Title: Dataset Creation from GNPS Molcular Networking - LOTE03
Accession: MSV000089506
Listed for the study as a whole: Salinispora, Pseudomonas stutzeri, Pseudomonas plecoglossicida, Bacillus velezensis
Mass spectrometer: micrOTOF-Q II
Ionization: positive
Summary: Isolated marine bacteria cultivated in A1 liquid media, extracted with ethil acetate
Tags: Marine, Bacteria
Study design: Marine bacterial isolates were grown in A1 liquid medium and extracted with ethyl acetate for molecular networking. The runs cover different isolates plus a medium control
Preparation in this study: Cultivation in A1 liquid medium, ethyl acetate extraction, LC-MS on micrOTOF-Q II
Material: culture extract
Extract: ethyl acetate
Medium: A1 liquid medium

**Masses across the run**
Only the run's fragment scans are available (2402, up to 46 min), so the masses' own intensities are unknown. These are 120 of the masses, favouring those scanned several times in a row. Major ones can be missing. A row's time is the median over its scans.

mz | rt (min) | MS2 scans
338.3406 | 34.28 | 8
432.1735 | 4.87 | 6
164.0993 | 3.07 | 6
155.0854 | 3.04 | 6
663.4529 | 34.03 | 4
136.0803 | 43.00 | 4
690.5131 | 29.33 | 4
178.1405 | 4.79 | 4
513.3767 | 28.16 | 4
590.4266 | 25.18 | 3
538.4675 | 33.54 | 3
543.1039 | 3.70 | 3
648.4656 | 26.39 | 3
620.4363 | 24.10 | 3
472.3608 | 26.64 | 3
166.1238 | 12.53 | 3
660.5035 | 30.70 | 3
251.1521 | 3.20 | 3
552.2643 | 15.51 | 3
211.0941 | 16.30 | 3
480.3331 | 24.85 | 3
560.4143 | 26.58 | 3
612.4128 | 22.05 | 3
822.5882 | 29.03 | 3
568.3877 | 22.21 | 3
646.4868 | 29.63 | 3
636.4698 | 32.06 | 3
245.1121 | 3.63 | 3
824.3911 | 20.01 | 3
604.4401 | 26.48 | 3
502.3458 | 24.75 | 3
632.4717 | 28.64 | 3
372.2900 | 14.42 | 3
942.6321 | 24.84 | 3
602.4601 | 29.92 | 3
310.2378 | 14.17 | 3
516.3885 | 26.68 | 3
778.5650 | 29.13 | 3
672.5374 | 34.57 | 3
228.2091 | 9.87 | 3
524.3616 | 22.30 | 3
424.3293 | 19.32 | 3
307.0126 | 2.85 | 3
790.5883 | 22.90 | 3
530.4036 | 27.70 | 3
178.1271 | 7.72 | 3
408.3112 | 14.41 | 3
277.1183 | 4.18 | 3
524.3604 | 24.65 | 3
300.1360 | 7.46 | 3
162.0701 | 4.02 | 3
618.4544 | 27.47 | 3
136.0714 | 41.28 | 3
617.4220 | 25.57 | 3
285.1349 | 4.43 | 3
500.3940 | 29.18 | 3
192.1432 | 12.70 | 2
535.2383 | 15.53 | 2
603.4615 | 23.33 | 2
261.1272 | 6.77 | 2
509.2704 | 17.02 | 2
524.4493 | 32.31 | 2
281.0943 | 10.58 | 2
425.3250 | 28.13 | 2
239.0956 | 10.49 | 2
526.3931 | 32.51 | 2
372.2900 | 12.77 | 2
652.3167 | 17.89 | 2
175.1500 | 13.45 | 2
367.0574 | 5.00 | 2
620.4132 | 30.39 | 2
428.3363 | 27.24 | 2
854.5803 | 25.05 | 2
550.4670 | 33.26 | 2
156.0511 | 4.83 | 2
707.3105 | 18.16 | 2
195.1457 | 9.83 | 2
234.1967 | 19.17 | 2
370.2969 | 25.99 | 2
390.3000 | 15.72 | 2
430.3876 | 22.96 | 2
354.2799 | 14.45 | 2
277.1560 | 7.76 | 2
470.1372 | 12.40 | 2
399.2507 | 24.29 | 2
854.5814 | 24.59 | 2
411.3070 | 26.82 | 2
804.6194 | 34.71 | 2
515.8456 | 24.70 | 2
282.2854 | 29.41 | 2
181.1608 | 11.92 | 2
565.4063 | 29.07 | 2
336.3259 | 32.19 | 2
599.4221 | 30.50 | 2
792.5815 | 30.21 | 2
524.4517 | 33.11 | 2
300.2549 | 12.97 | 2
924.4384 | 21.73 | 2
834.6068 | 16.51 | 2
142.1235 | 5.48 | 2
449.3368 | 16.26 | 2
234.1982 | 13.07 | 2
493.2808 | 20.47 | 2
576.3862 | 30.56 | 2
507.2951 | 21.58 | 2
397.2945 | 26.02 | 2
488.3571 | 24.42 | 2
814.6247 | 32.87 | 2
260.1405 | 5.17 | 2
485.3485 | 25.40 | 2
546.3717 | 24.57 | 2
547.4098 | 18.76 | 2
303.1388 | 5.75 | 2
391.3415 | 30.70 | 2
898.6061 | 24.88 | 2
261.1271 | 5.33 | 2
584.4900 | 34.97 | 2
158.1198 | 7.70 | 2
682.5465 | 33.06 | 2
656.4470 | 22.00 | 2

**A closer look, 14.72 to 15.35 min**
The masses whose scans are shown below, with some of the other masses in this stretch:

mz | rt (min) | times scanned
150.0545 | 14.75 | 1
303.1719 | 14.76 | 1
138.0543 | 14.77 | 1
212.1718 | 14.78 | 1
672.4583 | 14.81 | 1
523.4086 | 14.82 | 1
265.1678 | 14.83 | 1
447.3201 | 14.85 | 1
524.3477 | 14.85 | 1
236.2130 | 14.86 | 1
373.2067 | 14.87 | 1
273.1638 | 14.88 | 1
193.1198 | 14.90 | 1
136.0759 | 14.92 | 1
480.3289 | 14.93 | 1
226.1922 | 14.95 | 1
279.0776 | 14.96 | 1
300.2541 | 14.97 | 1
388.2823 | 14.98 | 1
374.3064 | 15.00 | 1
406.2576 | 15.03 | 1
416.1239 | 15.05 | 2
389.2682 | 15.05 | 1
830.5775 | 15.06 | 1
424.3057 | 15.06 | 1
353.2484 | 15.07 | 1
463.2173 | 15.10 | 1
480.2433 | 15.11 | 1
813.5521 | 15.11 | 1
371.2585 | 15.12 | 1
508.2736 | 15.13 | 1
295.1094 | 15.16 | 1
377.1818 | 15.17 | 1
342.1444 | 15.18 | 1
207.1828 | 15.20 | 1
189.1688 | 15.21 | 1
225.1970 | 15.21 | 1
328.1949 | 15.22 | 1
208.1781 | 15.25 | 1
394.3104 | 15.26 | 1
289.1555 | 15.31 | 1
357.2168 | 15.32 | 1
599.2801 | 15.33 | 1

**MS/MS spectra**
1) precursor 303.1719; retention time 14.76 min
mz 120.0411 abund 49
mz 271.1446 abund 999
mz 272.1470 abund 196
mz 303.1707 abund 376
Mass differences fit CH4O to 271.1446. No confident formula. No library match. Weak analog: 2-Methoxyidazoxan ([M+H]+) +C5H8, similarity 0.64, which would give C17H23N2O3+.

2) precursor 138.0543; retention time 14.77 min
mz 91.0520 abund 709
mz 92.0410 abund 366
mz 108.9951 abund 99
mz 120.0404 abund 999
Composition C7H8NO2+; not identified further. This scan alone may not settle the call. Some main peaks are unassigned, so the spectrum may be mixed.

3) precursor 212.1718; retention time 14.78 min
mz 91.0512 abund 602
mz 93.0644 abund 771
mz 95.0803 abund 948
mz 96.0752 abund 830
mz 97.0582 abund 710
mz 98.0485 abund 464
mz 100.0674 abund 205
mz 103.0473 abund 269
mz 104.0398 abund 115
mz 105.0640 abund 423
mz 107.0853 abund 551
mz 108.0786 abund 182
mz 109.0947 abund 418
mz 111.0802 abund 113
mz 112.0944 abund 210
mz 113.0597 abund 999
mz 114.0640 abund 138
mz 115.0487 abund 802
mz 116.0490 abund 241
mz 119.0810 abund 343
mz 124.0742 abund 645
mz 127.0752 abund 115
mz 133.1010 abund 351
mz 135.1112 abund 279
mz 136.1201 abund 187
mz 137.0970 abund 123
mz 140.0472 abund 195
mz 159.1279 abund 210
Fragments with one fitting formula: 135.1112 C5H15N2O2+. No confident formula. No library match.

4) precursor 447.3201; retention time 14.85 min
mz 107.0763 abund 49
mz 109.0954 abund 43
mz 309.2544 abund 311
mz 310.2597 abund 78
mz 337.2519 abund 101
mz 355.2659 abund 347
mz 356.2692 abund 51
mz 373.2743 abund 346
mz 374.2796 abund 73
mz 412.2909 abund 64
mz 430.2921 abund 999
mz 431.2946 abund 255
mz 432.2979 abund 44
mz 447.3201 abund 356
Likely formula C26H42N2O4 ([M+H]+, ion C26H43N2O4+).
Structure candidates for C26H42N2O4 [M+H]+, most likely first:
- CC(CCC(=O)NCC(N)=O)C1CCC2C3CCC4CC(O)CCC4(C)C3CC(=O)C12C (in silico) 0.18
- other 0.82
Assigned peaks:
- m/z 309.2544 C18H33N2O2+ (C8H10O2 lost)
- m/z 355.2659 C24H35O2+ (C2H8N2O2 lost)
- m/z 373.2743 C24H37O3+ (C2H6N2O lost)
- m/z 430.2921 C26H40NO4+ (NH3 lost)
- m/z 447.3201 C26H43N2O4+ (precursor)

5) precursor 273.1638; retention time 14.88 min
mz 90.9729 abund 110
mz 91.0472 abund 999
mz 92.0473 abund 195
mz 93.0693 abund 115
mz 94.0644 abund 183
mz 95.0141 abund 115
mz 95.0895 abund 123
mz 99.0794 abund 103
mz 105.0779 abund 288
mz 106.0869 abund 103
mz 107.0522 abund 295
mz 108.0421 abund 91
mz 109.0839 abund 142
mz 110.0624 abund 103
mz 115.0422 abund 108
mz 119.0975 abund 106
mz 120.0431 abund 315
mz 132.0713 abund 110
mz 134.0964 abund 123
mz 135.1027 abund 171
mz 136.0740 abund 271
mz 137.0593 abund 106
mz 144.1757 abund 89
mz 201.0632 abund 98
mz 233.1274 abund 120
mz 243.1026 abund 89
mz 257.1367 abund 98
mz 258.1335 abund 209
Fragments with one fitting formula: 144.1757 C9H22N+, 106.0869 C4H12NO2+. No confident formula. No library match.

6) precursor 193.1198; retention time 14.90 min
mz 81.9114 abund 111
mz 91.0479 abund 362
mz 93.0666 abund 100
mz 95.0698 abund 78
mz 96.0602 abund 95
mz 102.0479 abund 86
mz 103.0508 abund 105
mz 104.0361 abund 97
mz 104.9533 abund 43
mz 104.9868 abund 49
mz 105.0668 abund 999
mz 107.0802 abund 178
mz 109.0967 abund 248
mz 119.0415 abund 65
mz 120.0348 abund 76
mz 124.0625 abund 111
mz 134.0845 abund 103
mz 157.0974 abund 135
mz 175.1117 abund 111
Mass differences fit 2 H2O to 157.0974. No confident formula. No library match.

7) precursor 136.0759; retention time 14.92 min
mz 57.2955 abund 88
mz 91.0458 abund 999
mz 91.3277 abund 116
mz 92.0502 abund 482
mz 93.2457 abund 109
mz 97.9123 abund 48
Tentative composition C8H10NO+. Some main peaks are unassigned, so the spectrum may be mixed.

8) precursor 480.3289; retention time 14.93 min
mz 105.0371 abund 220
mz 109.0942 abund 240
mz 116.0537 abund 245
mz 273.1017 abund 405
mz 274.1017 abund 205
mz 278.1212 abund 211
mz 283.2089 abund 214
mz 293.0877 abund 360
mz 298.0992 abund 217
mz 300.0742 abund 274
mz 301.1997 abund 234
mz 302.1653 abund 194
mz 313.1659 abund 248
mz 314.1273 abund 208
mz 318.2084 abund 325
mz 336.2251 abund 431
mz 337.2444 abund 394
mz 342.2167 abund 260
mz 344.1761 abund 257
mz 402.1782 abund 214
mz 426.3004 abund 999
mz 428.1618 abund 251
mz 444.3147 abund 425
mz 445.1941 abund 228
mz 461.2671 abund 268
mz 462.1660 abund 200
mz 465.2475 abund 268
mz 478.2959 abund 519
Tentative composition C27H46NO6+. This scan alone may not settle the call. Some main peaks are unassigned, so the spectrum may be mixed.

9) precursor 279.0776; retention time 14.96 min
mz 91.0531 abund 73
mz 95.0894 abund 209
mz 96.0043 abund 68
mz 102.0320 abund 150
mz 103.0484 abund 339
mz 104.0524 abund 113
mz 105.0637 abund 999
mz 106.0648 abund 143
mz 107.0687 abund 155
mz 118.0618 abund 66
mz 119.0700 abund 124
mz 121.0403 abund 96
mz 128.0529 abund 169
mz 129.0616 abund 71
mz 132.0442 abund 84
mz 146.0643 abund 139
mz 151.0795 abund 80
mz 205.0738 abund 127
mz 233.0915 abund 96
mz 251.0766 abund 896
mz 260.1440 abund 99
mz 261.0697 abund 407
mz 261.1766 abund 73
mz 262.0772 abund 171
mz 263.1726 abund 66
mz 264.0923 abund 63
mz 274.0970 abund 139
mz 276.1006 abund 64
Fragments with one fitting formula: 107.0687 C4H11O3+, 103.0484 C3H7N2O2+. No confident formula. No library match.

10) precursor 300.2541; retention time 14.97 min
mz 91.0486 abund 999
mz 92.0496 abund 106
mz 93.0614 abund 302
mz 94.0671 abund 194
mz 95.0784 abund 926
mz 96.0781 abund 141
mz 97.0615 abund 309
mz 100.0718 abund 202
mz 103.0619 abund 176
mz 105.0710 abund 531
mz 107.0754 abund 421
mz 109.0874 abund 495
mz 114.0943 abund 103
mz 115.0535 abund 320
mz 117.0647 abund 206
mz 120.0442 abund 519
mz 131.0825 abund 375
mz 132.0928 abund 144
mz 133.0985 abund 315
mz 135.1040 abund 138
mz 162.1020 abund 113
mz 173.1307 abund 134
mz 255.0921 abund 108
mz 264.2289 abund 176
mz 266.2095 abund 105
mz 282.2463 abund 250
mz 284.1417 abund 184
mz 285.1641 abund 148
Fragments with one fitting formula: 94.0671 C6H8N+. No confident formula. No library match.

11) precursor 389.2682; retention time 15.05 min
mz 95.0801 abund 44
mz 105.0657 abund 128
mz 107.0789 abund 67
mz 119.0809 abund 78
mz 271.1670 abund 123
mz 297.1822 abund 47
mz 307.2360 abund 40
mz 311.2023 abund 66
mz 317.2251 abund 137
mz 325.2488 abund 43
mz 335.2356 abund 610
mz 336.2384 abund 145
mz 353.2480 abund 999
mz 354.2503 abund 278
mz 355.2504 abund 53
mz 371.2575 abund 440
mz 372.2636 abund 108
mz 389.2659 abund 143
Likely formula C24H36O4 ([M+H]+, ion C24H37O4+). Class: Steroids and steroid derivatives.
Assigned peaks:
- m/z 271.1670 C18H23O2+ (C6H14O2 lost)
- m/z 311.2023 C21H27O2+
- m/z 317.2251 C24H29+
- m/z 335.2356 C24H31O+ (3 H2O lost)
- m/z 353.2480 C24H33O2+ (2 H2O lost)
- m/z 371.2575 C24H35O3+ (H2O lost)
- m/z 389.2659 C24H37O4+ (precursor)

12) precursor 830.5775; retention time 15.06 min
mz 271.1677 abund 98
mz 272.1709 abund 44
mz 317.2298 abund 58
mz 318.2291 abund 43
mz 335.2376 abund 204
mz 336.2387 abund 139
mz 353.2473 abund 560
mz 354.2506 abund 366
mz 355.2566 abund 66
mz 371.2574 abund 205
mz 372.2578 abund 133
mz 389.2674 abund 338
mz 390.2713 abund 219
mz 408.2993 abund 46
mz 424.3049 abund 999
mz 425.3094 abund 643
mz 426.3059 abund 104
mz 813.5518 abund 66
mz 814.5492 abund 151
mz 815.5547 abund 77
Tentative composition C48H80NO10+. This ion alone may not settle the call.
Assigned peaks:
- m/z 271.1677 C18H23O2+
- m/z 318.2291 C16H32NO5+
- m/z 335.2376 C24H31O+
- m/z 336.2387 C16H34NO6+
- m/z 353.2473 C24H33O2+
- m/z 354.2506 C16H36NO7+
- m/z 371.2574 C24H35O3+
- m/z 372.2578 C23H34NO3+
- m/z 389.2674 C24H37O4+
- m/z 408.2993 C20H42NO7+
- m/z 813.5518 C48H77O10+ (NH3 lost)
- m/z 814.5492 C47H76NO10+ (CH4 lost)

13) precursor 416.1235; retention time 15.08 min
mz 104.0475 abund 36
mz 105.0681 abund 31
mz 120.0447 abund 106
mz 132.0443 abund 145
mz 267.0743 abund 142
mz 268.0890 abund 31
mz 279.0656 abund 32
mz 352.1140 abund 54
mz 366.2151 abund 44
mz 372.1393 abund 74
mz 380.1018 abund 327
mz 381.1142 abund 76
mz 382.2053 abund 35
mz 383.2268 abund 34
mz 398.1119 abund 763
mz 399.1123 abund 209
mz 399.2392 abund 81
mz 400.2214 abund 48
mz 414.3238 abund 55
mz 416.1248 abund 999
Mass differences fit H2O to 398.1119, 2 H2O to 380.1018. No confident formula. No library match.

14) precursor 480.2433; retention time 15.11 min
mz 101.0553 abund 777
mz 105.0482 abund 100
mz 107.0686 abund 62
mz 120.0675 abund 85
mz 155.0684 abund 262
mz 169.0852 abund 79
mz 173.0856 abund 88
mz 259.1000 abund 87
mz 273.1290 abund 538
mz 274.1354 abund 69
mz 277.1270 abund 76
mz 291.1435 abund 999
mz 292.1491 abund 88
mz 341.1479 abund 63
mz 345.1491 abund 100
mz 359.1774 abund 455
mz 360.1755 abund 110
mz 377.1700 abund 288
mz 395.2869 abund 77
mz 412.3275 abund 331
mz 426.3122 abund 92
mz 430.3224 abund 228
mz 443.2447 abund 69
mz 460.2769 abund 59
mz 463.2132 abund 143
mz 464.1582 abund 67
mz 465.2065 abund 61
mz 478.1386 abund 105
Mass differences fit NH3 to 463.2132. Fragments with one fitting formula: 107.0686 C4H11O3+. No confident formula. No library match.

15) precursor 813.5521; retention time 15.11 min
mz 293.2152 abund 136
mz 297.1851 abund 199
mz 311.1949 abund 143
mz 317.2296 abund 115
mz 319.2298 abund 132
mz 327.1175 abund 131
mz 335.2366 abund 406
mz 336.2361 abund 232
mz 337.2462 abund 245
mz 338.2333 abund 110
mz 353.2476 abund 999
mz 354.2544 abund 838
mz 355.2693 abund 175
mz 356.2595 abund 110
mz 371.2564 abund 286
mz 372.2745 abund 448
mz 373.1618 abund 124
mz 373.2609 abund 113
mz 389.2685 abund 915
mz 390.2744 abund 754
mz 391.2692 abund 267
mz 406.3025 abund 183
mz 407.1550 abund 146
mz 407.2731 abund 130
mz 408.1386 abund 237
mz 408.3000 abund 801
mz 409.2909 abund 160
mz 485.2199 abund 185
Tentative composition C48H77O10+.
Assigned peaks:
- m/z 297.1851 C20H25O2+
- m/z 319.2298 C20H31O3+
- m/z 327.1175 C26H15+
- m/z 335.2366 C24H31O+
- m/z 353.2476 C24H33O2+
- m/z 371.2564 C24H35O3+
- m/z 373.2609 C20H37O6+
- m/z 389.2685 C24H37O4+
- m/z 391.2692 C20H39O7+
- m/z 407.2731 C31H35+
- m/z 485.2199 C27H33O8+

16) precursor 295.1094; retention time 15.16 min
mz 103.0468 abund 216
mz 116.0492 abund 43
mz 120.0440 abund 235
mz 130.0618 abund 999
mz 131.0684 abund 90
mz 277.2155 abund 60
Likely formula C17H14N2O3 ([M+H]+, ion C17H15N2O3+).

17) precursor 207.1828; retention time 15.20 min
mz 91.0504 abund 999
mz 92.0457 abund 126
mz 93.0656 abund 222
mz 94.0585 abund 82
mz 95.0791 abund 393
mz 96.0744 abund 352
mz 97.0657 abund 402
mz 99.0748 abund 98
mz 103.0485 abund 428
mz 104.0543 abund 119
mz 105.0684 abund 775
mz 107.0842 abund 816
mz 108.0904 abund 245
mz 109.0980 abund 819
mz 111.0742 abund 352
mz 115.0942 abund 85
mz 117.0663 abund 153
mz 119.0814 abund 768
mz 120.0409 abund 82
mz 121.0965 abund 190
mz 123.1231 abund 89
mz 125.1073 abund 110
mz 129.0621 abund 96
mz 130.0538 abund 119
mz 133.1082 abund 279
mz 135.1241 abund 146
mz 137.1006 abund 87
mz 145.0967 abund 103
No confident formula. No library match.

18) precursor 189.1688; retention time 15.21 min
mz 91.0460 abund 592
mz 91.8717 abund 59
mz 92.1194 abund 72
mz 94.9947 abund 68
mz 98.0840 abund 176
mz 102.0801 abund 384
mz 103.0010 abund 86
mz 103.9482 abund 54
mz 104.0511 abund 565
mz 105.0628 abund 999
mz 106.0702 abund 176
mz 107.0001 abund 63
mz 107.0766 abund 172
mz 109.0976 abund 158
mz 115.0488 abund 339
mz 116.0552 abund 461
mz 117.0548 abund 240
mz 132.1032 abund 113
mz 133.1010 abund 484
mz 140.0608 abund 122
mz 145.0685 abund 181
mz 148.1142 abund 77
No confident formula. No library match.

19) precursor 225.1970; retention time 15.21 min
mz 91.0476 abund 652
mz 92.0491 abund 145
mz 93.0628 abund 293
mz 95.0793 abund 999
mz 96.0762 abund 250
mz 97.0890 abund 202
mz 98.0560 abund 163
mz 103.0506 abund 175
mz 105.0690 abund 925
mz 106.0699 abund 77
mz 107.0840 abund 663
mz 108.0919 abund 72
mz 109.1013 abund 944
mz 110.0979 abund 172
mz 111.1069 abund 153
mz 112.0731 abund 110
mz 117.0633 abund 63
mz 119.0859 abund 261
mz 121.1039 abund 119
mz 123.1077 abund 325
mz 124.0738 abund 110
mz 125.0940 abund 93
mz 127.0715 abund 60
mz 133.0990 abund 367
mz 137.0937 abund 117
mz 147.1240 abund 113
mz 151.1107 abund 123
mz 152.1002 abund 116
Fragments with one fitting formula: 110.0979 C7H12N+. No confident formula. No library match.

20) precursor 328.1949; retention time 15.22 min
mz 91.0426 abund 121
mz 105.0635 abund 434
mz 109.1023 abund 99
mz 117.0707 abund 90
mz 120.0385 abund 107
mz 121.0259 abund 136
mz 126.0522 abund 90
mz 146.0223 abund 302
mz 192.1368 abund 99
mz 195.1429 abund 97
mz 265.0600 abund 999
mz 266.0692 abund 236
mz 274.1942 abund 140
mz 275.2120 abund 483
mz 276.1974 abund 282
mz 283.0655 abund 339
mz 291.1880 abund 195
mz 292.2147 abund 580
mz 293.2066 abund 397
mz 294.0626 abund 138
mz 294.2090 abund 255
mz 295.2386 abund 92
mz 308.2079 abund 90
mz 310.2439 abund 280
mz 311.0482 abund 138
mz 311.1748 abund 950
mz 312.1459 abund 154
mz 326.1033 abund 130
Mass differences fit H2S to 294.2090, HCl to 292.2147. Fragments with one fitting formula: 109.1023 C8H13+. No confident formula. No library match.

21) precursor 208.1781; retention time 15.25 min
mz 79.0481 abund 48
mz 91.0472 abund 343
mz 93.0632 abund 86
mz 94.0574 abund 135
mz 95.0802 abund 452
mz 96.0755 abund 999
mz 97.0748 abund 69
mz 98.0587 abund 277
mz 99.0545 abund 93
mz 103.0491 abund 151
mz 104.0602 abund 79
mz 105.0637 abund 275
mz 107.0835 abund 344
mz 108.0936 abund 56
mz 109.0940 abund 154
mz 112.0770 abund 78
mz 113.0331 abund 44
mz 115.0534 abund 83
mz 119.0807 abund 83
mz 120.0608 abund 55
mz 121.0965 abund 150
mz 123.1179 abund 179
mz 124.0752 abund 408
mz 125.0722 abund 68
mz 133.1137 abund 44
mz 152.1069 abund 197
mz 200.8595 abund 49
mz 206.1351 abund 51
No confident formula. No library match.

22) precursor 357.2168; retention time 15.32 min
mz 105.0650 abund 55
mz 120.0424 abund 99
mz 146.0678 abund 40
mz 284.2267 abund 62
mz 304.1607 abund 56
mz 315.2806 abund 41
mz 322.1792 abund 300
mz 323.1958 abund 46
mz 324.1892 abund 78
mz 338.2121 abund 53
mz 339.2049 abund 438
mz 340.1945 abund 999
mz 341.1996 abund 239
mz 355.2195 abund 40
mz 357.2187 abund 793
Tentative composition C21H29N2O3+. This scan alone may not settle the call.
Structure candidates for C21H25NO3 [M+NH4]+, most likely first:
- nalmefene, C=C1CCC2(O)C3Cc4ccc(O)c5c4C2(CCN3CC2CC2)C1O5 0.16
- other 0.84
Assigned peaks:
- m/z 105.0650 C3H9N2O2+
- m/z 322.1792 C21H24NO2+ (H2O + NH3 lost)
- m/z 339.2049 C21H27N2O2+ (H2O lost)
- m/z 340.1945 C21H26NO3+ (NH3 lost)
- m/z 357.2187 C21H29N2O3+ (precursor)

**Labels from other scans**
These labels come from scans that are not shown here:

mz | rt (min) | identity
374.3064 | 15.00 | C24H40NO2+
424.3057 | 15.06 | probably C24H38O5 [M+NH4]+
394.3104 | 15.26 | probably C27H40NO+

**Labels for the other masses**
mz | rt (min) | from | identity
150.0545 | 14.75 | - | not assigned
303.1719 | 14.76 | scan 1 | not assigned
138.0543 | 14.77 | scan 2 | probably C7H8NO2+ (the spectrum may be mixed)
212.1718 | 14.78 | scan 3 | not assigned
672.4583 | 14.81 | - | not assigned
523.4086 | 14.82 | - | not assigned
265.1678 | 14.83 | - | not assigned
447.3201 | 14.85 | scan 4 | probably C26H42N2O4 [M+H]+
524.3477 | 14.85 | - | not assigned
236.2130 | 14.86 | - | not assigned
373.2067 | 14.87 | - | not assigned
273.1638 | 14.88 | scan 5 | not assigned
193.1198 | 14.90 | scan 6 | not assigned
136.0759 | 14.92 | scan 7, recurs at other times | tentatively C8H10NO+ (the spectrum may be mixed) (perhaps background, or a peak's tail)
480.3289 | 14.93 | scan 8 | tentatively C27H46NO6+ (the spectrum may be mixed)
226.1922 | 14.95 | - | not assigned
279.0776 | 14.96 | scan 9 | not assigned
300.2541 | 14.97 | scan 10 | not assigned
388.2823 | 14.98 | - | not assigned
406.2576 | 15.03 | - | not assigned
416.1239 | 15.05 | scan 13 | not assigned
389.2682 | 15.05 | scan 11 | probably C24H36O4 [M+H]+
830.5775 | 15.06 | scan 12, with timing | probably [2M+NH4]+ of the molecule that gives 424.3057 (C24H38O5)
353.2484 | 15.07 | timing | probably [M+H-2H2O]+ of the molecule that gives 389.2682 (C24H36O4)
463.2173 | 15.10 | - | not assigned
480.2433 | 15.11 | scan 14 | not assigned
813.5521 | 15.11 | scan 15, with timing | probably [2M+H]+ of the molecule that gives 424.3057 (C24H38O5)
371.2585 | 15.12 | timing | probably [M+H-H2O]+ of the molecule that gives 389.2682 (C24H36O4)
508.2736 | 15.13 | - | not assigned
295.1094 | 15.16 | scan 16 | probably C17H14N2O3 [M+H]+
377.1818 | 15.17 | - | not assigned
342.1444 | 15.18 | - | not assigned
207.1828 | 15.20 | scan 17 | not assigned
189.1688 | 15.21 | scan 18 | not assigned
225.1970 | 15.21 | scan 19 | not assigned
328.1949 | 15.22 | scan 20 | not assigned
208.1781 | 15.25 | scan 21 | not assigned
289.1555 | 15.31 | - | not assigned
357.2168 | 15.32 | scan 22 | tentatively C21H29N2O3+
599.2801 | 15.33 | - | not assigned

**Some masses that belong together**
- At 15.05 min, 3 masses probably come from one molecule, C24H36O4: 389.2682 [M+H]+, 371.2585 [M+H-H2O]+ and 353.2484 [M+H-2H2O]+.
- At 15.06 min, 3 masses probably come from one molecule, C24H38O5: 424.3057 [M+NH4]+, 813.5521 [2M+H]+ and 830.5775 [2M+NH4]+.